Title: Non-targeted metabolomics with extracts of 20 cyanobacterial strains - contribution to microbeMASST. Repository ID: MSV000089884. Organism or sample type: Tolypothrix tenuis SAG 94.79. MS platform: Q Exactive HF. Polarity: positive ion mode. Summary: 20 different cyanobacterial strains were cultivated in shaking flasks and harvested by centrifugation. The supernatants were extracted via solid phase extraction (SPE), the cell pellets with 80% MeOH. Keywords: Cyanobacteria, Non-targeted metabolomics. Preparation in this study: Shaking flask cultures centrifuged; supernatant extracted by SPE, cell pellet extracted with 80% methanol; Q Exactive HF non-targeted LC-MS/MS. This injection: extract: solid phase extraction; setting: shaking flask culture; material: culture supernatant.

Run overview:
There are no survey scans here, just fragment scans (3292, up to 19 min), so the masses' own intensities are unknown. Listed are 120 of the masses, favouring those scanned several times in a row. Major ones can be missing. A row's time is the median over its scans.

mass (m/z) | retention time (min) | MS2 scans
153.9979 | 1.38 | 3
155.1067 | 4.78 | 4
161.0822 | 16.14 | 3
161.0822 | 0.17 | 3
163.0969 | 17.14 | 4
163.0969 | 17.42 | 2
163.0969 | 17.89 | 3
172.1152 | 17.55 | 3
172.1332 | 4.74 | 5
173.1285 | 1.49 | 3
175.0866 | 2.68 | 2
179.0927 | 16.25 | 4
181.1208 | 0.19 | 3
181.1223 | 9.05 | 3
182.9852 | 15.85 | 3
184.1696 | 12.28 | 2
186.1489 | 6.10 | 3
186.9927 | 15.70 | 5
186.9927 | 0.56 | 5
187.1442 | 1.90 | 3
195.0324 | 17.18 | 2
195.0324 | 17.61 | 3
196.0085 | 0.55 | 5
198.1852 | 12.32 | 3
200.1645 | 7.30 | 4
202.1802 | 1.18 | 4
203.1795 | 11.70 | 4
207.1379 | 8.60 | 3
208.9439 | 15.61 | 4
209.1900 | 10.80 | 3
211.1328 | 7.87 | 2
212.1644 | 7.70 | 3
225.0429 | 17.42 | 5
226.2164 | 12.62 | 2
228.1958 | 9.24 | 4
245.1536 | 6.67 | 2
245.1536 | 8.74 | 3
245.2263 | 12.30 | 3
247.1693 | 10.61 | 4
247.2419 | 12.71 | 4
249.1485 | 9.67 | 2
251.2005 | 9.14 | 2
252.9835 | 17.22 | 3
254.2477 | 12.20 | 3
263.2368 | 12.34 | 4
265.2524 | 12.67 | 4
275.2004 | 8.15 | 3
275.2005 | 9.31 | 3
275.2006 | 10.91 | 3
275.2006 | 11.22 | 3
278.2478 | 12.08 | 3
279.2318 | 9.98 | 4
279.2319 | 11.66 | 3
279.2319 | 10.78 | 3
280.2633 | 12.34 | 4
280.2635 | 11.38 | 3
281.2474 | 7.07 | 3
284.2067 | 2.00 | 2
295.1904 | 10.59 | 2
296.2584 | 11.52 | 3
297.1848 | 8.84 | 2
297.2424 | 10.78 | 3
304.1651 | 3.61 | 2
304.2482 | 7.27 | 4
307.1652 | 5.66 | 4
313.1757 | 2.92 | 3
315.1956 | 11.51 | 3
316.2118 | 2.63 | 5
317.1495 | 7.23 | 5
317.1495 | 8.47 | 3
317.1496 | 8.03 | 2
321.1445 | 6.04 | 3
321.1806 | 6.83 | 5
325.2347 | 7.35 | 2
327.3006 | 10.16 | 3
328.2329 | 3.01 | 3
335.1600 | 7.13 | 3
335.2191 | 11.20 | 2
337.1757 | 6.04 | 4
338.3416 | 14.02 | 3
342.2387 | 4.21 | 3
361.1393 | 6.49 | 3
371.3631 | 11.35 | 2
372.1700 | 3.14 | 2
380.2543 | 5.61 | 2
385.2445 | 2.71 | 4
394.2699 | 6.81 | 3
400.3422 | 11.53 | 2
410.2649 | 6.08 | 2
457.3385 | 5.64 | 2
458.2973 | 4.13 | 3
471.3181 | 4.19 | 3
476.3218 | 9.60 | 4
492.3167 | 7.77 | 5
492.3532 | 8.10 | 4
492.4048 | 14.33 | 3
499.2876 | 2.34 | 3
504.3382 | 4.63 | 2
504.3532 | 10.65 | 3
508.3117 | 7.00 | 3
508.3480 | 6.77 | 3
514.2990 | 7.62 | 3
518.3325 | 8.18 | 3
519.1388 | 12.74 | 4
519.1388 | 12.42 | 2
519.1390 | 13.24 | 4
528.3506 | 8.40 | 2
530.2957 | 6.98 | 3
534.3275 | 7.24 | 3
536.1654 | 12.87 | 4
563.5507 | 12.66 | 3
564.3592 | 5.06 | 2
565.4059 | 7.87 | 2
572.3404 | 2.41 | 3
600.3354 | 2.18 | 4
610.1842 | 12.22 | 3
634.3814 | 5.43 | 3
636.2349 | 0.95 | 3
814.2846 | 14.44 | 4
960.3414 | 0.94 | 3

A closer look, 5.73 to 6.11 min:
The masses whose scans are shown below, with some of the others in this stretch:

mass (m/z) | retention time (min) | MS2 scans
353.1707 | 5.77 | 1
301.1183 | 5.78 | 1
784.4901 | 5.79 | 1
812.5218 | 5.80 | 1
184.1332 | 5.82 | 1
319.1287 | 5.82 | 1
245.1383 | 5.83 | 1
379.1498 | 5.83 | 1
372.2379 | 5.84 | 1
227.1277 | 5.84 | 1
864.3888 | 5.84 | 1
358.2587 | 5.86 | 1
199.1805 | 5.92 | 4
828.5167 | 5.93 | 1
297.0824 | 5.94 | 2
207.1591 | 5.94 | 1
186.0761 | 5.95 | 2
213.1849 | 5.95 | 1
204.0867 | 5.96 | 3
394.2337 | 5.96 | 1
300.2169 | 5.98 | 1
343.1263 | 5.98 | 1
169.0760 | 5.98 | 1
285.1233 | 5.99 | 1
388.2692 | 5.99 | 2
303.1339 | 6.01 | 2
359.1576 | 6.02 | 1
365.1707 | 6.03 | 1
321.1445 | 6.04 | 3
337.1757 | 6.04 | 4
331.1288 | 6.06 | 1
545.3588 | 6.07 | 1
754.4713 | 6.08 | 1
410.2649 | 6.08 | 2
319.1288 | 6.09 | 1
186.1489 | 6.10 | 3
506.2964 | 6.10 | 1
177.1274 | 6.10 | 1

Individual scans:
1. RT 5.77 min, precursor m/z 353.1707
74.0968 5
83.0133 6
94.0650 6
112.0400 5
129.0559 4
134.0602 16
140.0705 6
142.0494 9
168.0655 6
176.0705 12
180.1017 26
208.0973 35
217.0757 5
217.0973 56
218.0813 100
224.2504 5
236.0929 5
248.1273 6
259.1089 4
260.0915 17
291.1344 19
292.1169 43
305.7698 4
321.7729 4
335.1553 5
Ion formula probably C17H25N2O6+.
Peaks: 74.0968 C4H12N+ | 83.0133 C4H3O2+ | 94.0650 C6H8N+ | 112.0400 C5H6NO2+ | 134.0602 C8H8NO+ | 140.0705 C7H10NO2+ | 142.0494 C6H8NO3+ | 168.0655 C8H10NO3+ | 176.0705 C10H10NO2+ | 180.1017 C10H14NO2+ | 208.0973 C11H14NO3+ | 217.0973 C12H13N2O2+ | 218.0813 C12H12NO3+ | 236.0929 C12H14NO4+ | 259.1089 C14H15N2O3+ | 260.0915 C14H14NO4+ | 291.1344 C15H19N2O4+

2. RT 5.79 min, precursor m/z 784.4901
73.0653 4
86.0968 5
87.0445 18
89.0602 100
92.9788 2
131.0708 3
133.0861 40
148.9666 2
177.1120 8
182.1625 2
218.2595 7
Likely HO-PEG17-OH, OCCOCCOCCOCCOCCOCCOCCOCCOCCOCCOCCOCCOCCOCCOCCOCCOCCO (C34H70O18, [M+NH4]+). Likely class: Organooxygen compounds.
Chance of each structure for C34H70O18 [M+NH4]+: HO-PEG17-OH, OCCOCCOCCOCCOCCOCCOCCOCCOCCOCCOCCOCCOCCOCCOCCOCCOCCO (0.86) | something else (0.14)
Peaks: 87.0445 C4H7O2+ | 89.0602 C4H9O2+ | 133.0861 C6H13O3+ | 177.1120 C8H17O4+

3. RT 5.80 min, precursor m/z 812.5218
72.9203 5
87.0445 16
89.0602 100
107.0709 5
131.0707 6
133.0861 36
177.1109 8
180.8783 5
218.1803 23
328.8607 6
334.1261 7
Ion C36H78NO18+, likely [M+NH4]+ of C36H74O18; structure open. Likely class: Organooxygen compounds.
Peaks: 87.0445 C4H7O2+ | 89.0602 C4H9O2+ | 107.0709 C4H11O3+ | 131.0707 C6H11O3+ | 133.0861 C6H13O3+

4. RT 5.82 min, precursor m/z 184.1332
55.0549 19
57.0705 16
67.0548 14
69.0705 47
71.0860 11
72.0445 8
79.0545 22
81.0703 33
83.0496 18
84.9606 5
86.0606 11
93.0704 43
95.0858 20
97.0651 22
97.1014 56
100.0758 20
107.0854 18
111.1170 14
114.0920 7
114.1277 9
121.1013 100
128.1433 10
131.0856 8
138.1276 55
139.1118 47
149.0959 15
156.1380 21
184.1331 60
The ion is C10H18NO2+.
Chance of each structure: azacycloundecane-2,11-dione, O=C1CCCCCCCCC(=O)N1 as [M+H]+ (0.08) | 10-amino-10-oxodecanoic acid, NC(=O)CCCCCCCCC(=O)O as [M+H-H2O]+ (0.05) | something else (0.87)
Peaks: 55.0549 C4H7+ | 57.0705 C4H9+ | 67.0548 C5H7+ | 69.0705 C5H9+ | 71.0860 C5H11+ | 72.0445 C3H6NO+ | 79.0545 C6H7+ | 81.0703 C6H9+ | 83.0496 C5H7O+ | 86.0606 C4H8NO+ | 93.0704 C7H9+ | 95.0858 C7H11+ | 97.0651 C6H9O+ | 97.1014 C7H13+ | 100.0758 C5H10NO+ | 107.0854 C8H11+ | 111.1170 C8H15+ | 114.0920 C6H12NO+ | 114.1277 C7H16N+ | 121.1013 C9H13+ | 128.1433 C8H18N+ | 131.0856 C10H11+ | 138.1276 C9H16N+ | 139.1118 C9H15O+ | 149.0959 C10H13O+ | 156.1380 C9H18NO+ | 184.1331 C10H18NO2+ precursor

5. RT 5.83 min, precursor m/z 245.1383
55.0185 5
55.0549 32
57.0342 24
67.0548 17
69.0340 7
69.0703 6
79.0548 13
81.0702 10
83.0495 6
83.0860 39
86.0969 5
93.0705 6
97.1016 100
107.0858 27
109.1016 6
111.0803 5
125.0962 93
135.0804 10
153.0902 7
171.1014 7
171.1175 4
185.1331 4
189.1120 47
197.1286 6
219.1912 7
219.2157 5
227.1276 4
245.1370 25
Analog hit: Diethyl 2-methyl-3-oxosuccinate | CCOC(=O)C(=O)C(C)C(=O)OCC | [M+H]+ | delta +42.0470 | +C3H6. Formula C12H20O5, [M+H]+. Treat the relationship as a lead only.
Peaks: 55.0549 C4H7+ | 57.0342 C3H5O+ | 67.0548 C5H7+ | 69.0340 C4H5O+ | 69.0703 C5H9+ | 79.0548 C6H7+ | 81.0702 C6H9+ | 83.0860 C6H11+ | 93.0705 C7H9+ | 97.1016 C7H13+ | 107.0858 C8H11+ | 109.1016 C8H13+ | 111.0803 C7H11O+ | 125.0962 C8H13O+ | 135.0804 C9H11O+ | 171.1014 C9H15O3+ | 189.1120 C9H17O4+ | 245.1370 C12H21O5+ precursor

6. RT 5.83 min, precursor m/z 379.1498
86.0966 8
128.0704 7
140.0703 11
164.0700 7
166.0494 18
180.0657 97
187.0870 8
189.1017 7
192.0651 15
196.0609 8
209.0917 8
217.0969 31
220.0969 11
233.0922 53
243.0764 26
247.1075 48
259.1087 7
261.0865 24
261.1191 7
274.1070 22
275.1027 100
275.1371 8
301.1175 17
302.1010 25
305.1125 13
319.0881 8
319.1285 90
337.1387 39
Ion formula probably C18H23N2O7+.
Peaks: 86.0966 C5H12N+ | 128.0704 C6H10NO2+ | 140.0703 C7H10NO2+ | 164.0700 C9H10NO2+ | 166.0494 C8H8NO3+ | 180.0657 C9H10NO3+ | 187.0870 C11H11N2O+ | 189.1017 C11H13N2O+ | 192.0651 C10H10NO3+ | 196.0609 C9H10NO4+ | 209.0917 C10H13N2O3+ | 217.0969 C12H13N2O2+ | 220.0969 C12H14NO3+ | 233.0922 C12H13N2O3+ | 243.0764 C13H11N2O3+ | 247.1075 C13H15N2O3+ | 259.1087 C14H15N2O3+ | 274.1070 C15H16NO4+ | 275.1027 C14H15N2O4+

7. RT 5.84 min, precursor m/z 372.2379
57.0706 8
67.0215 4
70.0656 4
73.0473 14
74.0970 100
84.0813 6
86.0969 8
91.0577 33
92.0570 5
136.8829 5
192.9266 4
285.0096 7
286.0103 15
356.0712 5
Low-mass fragments fit 86.0969 C5H12N+, 84.0813 C5H10N+, 74.0970 C4H12N+.

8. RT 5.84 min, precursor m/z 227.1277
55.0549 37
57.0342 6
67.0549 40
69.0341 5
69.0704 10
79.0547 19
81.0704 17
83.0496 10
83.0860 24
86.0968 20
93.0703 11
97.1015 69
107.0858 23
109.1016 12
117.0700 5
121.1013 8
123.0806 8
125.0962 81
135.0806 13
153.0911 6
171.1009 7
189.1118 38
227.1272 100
Comes out with scan 5, and the two masses fit one molecule, C12H20O5, as [M+H]+ there and [M+H-H2O]+ here. Going by this scan only: Mass differences fit C6H10O4 to 81.0704. Low-mass fragments fit 135.0806 C9H11O+, 125.0962 C8H13O+, 123.0806 C8H11O+, 121.1013 C9H13+, 109.1016 C8H13+, 107.0858 C8H11+, 97.1015 C7H13+, 93.0703 C7H9+, 86.0968 C5H12N+, 83.0860 C6H11+, 83.0496 C5H7O+, 81.0704 C6H9+, 79.0547 C6H7+, 69.0704 C5H9+, 69.0341 C4H5O+.

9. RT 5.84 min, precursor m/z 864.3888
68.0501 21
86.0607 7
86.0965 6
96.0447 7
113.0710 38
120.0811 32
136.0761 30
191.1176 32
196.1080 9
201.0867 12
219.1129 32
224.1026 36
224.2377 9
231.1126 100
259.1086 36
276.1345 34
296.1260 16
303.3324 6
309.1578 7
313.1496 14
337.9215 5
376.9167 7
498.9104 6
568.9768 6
Low-mass fragments fit 136.0761 C8H10NO+, 120.0811 C8H10N+, 113.0710 C5H9N2O+, 96.0447 C5H6NO+, 86.0965 C5H12N+, 86.0607 C4H8NO+, 68.0501 C4H6N+.

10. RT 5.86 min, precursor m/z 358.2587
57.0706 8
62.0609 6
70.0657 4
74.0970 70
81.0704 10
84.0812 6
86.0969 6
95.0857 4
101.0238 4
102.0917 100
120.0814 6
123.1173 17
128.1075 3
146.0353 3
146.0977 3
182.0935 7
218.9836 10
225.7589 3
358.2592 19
Ion formula probably C19H36NO5+.
Chance of each structure for C19H35NO5 [M+H]+: CCCCOC(=O)CCC(=O)OC1CC(C)(C)N(CCO)C(C)(C)C1 (in silico) (0.12) | something else (0.88)
Peaks: 57.0706 C4H9+ | 62.0609 C2H8NO+ | 70.0657 C4H8N+ | 74.0970 C4H12N+ | 81.0704 C6H9+ | 84.0812 C5H10N+ | 86.0969 C5H12N+ | 101.0238 C4H5O3+ | 102.0917 C5H12NO+ | 120.0814 C8H10N+ | 123.1173 C9H15+ | 358.2592 C19H36NO5+ precursor

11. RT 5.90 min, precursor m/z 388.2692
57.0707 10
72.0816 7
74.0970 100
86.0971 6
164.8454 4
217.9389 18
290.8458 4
Low-mass fragments fit 86.0971 C5H12N+, 74.0970 C4H12N+. Formula candidates: C20H38NO6+, score 0.38.

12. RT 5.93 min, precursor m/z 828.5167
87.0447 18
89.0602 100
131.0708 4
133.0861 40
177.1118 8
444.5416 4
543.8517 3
[M+NH4]+ of C36H74O19; best candidate, uncertain: OCCOCCOCCOCCOCCOCCOCCOCCOCCOCCOCCOCCOCCOCCOCCOCCOCCOCCO. Likely class: Organooxygen compounds.
Chance of each structure for C36H74O19 [M+NH4]+: OCCOCCOCCOCCOCCOCCOCCOCCOCCOCCOCCOCCOCCOCCOCCOCCOCCOCCO (0.70) | something else (0.30)
Peaks: 87.0447 C4H7O2+ | 89.0602 C4H9O2+ | 131.0708 C6H11O3+ | 133.0861 C6H13O3+ | 177.1118 C8H17O4+

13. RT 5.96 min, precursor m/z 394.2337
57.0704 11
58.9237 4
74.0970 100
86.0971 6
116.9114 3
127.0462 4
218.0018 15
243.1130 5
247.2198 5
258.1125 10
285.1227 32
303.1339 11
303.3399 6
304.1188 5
Low-mass fragments fit 86.0971 C5H12N+, 74.0970 C4H12N+, 57.0704 C4H9+.

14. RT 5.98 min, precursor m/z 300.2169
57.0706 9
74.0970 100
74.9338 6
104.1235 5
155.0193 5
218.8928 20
The ion is C16H30NO4+.
Peaks: 57.0706 C4H9+ | 74.0970 C4H12N+

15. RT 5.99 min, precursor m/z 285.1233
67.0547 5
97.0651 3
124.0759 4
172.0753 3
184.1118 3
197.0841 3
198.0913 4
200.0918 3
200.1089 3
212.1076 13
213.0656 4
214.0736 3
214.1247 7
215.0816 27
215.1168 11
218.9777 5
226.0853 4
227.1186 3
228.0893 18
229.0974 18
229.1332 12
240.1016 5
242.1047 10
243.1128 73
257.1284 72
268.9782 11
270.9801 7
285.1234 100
The ion is C16H17N2O3+.
Peaks: 67.0547 C5H7+ | 97.0651 C6H9O+ | 124.0759 C7H10NO+ | 172.0753 C11H10NO+ | 198.0913 C13H12NO+ | 212.1076 C14H14NO+ | 213.0656 C12H9N2O2+ | 215.0816 C12H11N2O2+ | 227.1186 C14H15N2O+ | 228.0893 C13H12N2O2+• | 229.0974 C13H13N2O2+ | 229.1332 C14H17N2O+ | 240.1016 C15H14NO2+ | 242.1047 C14H14N2O2+• | 243.1128 C14H15N2O2+ | 257.1284 C15H17N2O2+ | 285.1234 C16H17N2O3+ precursor

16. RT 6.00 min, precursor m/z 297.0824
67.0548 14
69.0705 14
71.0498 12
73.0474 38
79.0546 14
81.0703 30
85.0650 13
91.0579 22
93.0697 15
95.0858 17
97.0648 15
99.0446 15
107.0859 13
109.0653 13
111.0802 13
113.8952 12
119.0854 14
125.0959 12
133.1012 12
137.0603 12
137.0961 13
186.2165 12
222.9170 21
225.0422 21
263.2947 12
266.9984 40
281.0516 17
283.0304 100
Low-mass fragments fit 99.0446 C5H7O2+, 97.0648 C6H9O+, 95.0858 C7H11+, 93.0697 C7H9+, 85.0650 C5H9O+, 81.0703 C6H9+, 79.0546 C6H7+, 69.0705 C5H9+, 67.0548 C5H7+.

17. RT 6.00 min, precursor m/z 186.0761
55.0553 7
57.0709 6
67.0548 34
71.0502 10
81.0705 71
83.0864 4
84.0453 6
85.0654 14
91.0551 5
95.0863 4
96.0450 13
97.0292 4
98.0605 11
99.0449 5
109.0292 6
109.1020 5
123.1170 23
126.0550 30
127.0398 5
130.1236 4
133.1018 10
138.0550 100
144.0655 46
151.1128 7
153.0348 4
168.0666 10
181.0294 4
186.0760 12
The ion is C8H12NO4+. Possibly formed in the source.
Peaks: 55.0553 C4H7+ | 57.0709 C4H9+ | 67.0548 C5H7+ | 71.0502 C4H7O+ | 81.0705 C6H9+ | 83.0864 C6H11+ | 84.0453 C4H6NO+ | 85.0654 C5H9O+ | 91.0551 C7H7+ | 96.0450 C5H6NO+ | 98.0605 C5H8NO+ | 99.0449 C5H7O2+ | 109.0292 C6H5O2+ | 126.0550 C6H8NO2+ | 127.0398 C6H7O3+ | 138.0550 C7H8NO2+ | 144.0655 C6H10NO3+ | 168.0666 C8H10NO3+ | 186.0760 C8H12NO4+ precursor

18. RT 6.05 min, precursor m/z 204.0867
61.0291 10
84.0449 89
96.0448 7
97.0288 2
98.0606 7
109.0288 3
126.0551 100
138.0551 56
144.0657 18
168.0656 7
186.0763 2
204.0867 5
The ion is C8H14NO5+. Likely class: Organooxygen compounds.
Peaks: 61.0291 C2H5O2+ | 84.0449 C4H6NO+ | 96.0448 C5H6NO+ | 98.0606 C5H8NO+ | 126.0551 C6H8NO2+ | 138.0551 C7H8NO2+ | 144.0657 C6H10NO3+ | 168.0656 C8H10NO3+ | 204.0867 C8H14NO5+ precursor

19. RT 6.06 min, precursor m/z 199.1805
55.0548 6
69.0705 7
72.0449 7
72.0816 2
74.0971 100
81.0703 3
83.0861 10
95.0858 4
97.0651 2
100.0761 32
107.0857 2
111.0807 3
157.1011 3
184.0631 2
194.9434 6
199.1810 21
Ion C11H23N2O+, likely [M+H]+ of C11H22N2O; structure open.
Chance of each structure for C11H22N2O [M+H]+: 3-cyclohexyl-1,1-diethylurea, CCN(CC)C(=O)NC1CCCCC1 (0.20) | something else (0.80)
Peaks: 55.0548 C4H7+ | 69.0705 C5H9+ | 72.0449 C3H6NO+ | 74.0971 C4H12N+ | 83.0861 C6H11+ | 100.0761 C5H10NO+ | 199.1810 C11H23N2O+ precursor

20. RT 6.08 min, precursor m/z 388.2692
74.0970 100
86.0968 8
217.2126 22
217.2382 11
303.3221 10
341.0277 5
Low-mass fragments fit 86.0968 C5H12N+, 74.0970 C4H12N+. Formula candidates: C20H38NO6+, score 0.38.

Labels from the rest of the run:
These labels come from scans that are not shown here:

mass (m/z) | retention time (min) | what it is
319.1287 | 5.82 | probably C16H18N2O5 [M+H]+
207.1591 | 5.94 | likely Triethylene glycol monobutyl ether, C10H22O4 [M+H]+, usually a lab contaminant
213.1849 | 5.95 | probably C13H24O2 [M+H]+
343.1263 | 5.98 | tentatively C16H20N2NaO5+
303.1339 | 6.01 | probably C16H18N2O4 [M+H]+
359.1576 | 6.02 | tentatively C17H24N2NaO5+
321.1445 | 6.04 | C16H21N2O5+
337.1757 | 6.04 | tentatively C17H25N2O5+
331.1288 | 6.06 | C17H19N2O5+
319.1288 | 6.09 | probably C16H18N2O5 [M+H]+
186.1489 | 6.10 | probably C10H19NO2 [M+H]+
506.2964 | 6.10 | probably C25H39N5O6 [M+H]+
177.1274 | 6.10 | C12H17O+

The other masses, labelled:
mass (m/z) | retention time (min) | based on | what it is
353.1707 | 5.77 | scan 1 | tentatively C17H25N2O6+
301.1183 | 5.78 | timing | probably [M+H-H2O]+ of the molecule that gives 319.1287 (C16H18N2O5)
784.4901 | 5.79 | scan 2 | likely HO-PEG17-OH, C34H70O18 [M+NH4]+, usually a lab contaminant
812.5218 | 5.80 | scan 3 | probably C36H74O18 [M+NH4]+, in a PEG-type series, so probably a contaminant
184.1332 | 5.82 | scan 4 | C10H18NO2+
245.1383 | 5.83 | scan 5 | probably C12H20O5 [M+H]+
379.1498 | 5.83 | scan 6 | tentatively C18H23N2O7+
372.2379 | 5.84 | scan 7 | no label
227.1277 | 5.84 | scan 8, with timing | probably [M+H-H2O]+ of the molecule that gives 245.1383 (C12H20O5)
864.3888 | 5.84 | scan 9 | no label
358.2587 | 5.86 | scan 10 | tentatively C19H36NO5+
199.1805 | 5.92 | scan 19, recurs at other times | probably C11H22N2O [M+H]+ (perhaps background, or a peak's tail)
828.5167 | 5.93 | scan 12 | tentatively OCCOCCOCCOCCOCCOCCOCCOCCOCCOCCOCCOCCOCCOCCOCCOCCOCCOCCO, C36H74O19 [M+NH4]+, usually a lab contaminant
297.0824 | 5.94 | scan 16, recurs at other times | no label (perhaps background, or a peak's tail)
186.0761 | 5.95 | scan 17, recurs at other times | C8H12NO4+ (perhaps background, or a peak's tail)
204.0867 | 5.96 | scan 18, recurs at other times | C8H14NO5+ (perhaps background, or a peak's tail)
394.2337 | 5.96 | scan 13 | no label
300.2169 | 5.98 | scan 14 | C16H30NO4+
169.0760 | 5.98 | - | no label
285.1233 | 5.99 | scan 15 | C16H17N2O3+
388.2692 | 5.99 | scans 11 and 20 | no label
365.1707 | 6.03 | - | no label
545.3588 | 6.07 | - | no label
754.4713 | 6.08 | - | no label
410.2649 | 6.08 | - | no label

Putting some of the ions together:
- At 5.82 min, 2 masses probably come from one molecule, C16H18N2O5: 319.1287 [M+H]+ and 301.1183 [M+H-H2O]+.
- At 5.83 min, 2 masses probably come from one molecule, C12H20O5: 245.1383 [M+H]+ and 227.1277 [M+H-H2O]+.